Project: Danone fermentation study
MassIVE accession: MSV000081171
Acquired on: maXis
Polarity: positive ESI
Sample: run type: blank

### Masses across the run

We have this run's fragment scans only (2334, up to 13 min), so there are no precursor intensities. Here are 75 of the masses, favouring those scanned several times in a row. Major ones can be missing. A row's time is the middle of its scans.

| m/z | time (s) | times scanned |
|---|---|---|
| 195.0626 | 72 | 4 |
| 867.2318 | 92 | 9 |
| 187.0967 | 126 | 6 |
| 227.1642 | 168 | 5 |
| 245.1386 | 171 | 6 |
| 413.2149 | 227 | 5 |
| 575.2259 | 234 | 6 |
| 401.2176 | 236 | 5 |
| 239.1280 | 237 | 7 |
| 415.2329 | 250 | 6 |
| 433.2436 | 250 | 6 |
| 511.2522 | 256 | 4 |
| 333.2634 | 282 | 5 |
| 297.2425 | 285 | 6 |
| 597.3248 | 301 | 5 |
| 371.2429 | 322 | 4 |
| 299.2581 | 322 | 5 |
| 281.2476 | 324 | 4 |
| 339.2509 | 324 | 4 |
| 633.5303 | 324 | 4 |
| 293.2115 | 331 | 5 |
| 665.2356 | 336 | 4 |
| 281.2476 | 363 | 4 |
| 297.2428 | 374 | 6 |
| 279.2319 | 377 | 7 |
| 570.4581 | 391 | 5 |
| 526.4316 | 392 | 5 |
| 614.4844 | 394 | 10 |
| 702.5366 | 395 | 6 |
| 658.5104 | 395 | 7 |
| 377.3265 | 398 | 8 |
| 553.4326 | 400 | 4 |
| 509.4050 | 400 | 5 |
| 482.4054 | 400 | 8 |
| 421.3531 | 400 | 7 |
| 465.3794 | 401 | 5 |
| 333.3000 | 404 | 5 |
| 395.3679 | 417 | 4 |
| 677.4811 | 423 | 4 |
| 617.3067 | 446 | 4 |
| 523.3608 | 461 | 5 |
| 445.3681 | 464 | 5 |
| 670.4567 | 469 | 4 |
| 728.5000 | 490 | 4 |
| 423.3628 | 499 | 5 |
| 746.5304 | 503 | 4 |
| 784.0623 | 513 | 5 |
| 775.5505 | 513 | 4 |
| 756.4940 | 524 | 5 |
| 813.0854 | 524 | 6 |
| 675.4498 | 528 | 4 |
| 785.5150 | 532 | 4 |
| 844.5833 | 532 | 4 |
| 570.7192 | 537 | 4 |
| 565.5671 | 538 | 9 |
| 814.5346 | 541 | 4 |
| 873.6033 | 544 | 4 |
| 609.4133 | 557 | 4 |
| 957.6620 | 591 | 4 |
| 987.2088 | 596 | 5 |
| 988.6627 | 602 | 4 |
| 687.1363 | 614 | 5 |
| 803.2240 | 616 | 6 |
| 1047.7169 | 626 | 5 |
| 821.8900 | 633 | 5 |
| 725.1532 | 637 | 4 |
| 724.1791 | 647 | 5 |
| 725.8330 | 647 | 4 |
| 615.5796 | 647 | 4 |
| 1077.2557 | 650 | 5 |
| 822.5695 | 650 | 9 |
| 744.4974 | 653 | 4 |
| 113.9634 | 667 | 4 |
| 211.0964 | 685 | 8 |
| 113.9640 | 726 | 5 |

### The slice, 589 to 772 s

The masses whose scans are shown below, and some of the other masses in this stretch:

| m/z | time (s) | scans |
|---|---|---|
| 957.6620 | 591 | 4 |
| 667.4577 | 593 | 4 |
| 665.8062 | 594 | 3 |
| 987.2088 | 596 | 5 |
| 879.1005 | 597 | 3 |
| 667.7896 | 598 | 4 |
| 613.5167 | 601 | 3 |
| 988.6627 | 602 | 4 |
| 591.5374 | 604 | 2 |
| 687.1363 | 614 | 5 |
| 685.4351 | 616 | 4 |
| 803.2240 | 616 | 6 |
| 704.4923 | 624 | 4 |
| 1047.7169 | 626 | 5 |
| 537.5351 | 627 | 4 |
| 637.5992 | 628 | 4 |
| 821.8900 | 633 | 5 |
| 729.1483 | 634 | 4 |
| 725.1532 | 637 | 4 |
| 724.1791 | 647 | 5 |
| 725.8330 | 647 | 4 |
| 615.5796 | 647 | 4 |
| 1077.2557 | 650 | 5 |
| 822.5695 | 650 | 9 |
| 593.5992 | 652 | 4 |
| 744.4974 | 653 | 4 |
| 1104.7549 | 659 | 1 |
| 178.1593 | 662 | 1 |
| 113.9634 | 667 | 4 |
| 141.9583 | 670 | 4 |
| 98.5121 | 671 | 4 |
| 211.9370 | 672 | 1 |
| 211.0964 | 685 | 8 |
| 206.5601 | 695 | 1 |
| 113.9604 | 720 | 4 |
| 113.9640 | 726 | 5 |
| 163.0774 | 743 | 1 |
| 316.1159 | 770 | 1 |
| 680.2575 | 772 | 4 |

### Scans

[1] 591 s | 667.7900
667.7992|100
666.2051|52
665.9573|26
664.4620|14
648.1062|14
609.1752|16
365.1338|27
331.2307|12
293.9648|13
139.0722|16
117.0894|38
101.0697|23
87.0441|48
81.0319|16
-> Reads as inorganic or metal-containing ion. This scan alone may not settle the call. Confidence 0.75.

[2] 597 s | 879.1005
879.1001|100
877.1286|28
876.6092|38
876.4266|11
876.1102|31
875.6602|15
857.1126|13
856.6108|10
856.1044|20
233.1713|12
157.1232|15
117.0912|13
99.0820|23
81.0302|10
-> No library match. Formula: undetermined. Low-mass fragments fit 157.1232 C9H17O2+, 117.0912 C6H13O2+.

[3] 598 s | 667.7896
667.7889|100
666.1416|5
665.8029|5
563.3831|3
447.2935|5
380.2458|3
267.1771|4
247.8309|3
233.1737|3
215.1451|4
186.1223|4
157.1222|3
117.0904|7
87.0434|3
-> Reads as inorganic or metal-containing ion. This scan alone may not settle the call. Confidence 0.78.

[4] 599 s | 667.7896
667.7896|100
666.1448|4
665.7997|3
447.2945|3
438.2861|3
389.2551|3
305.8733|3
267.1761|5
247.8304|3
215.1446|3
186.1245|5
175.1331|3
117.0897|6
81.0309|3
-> Reads as inorganic or metal-containing ion. This scan alone may not settle the call. Confidence 0.78.

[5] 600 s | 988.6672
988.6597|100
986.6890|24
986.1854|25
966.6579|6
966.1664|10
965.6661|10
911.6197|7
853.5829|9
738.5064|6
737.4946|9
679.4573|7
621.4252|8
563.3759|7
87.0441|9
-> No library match. Formula: undetermined. Low-mass fragments fit 87.0441 C4H7O2+.

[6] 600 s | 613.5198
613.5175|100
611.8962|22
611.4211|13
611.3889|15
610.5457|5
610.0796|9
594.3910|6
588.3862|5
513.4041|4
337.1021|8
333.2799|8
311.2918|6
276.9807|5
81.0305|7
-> Ion formula probably C40H69O4+.

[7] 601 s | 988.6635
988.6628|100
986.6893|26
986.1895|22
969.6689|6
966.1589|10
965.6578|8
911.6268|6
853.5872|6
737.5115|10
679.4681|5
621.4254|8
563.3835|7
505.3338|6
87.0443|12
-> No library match. Formula: undetermined. Low-mass fragments fit 87.0443 C4H7O2+.

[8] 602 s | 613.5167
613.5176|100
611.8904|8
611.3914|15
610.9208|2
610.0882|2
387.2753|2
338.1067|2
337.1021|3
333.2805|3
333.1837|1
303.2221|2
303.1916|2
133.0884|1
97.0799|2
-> Ion formula probably C40H69O4+. This scan alone may not settle the call.

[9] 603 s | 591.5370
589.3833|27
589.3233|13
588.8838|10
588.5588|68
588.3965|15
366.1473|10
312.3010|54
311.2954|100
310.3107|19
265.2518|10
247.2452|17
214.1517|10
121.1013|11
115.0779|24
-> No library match. Formula: undetermined. Low-mass fragments fit 121.1013 C9H13+.

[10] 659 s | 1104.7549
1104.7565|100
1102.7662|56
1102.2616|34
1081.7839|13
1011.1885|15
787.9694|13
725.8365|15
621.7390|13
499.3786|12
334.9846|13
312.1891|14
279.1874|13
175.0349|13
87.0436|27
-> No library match. Formula: undetermined. Low-mass fragments fit 87.0436 C4H7O2+.

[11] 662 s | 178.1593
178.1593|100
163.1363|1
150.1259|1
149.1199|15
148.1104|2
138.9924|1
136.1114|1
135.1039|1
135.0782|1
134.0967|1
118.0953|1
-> C12H20N+; most likely C12H19N as [M+H]+. No structure assigned. Confidence 0.93.
Peak formulas, by exact mass: 134.0967 C9H12N+ (C3H8 lost) | 136.1114 C9H14N+ (C3H6 lost) | 149.1199 C10H15N+• | 178.1593 precursor

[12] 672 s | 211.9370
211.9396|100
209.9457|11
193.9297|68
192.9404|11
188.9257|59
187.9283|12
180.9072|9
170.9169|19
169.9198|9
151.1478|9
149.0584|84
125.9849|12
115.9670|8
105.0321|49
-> Reads as inorganic or metal-containing ion. Confidence 0.65.

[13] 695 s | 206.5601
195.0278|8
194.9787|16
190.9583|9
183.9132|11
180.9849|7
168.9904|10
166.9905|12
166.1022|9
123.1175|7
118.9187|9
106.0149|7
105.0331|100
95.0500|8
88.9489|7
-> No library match. Formula: undetermined.

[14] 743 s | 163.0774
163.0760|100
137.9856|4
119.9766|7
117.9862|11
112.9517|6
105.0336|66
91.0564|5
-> Ion formula C10H11O2+; adduct and structure open. Confidence 0.92.
Peak formulas, by exact mass: 105.0336 C7H5O+ (C3H6O lost) | 163.0760 precursor
Structure candidates for C10H10O2 [M+H]+, most likely first: Allyl benzoate, C=CCOC(=O)c1ccccc1: 0.12 | Benzoylacetone, CC(=O)CC(=O)c1ccccc1: 0.11 | 1-(7-methoxycyclohepta-1,3,4,6-tetraen-1-yl)ethanone, COC1=CC=C=CC=C1C(C)=O: 0.07 | [6-(2-methoxyethenyl)cyclohexa-2,4-dien-1-ylidene]methanone, COC=CC1C=CC=CC1=C=O: 0.04 | 1-hexa-1,3,5-triynoxybutan-2-ol, C#CC#CC#COCC(O)CC: 0.03 | other: 0.63

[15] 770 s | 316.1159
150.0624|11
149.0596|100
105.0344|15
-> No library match. Formula: undetermined.

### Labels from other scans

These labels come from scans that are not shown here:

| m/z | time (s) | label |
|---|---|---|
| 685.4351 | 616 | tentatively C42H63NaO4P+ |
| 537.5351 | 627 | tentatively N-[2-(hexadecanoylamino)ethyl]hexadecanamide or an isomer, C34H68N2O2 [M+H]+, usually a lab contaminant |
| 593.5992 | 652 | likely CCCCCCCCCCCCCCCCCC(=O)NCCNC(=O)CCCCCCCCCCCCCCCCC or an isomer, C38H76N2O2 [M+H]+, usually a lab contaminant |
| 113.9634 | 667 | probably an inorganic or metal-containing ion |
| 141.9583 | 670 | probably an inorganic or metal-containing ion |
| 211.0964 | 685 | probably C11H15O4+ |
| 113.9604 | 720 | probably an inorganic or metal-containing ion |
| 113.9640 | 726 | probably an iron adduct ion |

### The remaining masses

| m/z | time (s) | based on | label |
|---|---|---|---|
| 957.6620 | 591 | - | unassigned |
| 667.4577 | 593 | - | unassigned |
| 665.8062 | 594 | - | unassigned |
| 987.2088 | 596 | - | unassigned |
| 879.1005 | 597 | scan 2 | unassigned |
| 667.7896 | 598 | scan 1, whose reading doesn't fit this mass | unassigned |
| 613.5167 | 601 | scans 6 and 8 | tentatively C40H69O4+ |
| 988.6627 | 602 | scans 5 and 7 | unassigned |
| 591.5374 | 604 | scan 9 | unassigned |
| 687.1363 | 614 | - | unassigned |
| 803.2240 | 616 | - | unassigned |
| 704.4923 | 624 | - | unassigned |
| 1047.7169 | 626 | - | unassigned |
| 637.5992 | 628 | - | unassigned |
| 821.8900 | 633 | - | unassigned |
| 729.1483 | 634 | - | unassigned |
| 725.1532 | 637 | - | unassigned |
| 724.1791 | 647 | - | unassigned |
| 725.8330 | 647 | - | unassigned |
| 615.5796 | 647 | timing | probably [M+Na]+ of the molecule that gives 593.5992 (C38H76N2O2), usually a lab contaminant |
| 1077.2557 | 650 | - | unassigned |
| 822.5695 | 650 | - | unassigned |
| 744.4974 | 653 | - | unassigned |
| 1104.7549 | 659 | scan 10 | unassigned |
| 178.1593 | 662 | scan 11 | probably C12H19N [M+H]+ |
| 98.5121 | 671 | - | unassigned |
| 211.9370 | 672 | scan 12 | probably an inorganic or metal-containing ion |
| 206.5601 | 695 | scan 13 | unassigned |
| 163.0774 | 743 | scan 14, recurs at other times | C10H11O2+ (perhaps background, or a peak's tail) |
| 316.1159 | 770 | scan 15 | unassigned |
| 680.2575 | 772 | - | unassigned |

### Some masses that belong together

- At 652 s, 2 masses probably come from one molecule, likely CCCCCCCCCCCCCCCCCC(=O)NCCNC(=O)CCCCCCCCCCCCCCCCC or an isomer (C38H76N2O2), usually a lab contaminant: 593.5992 [M+H]+ and 615.5796 [M+Na]+.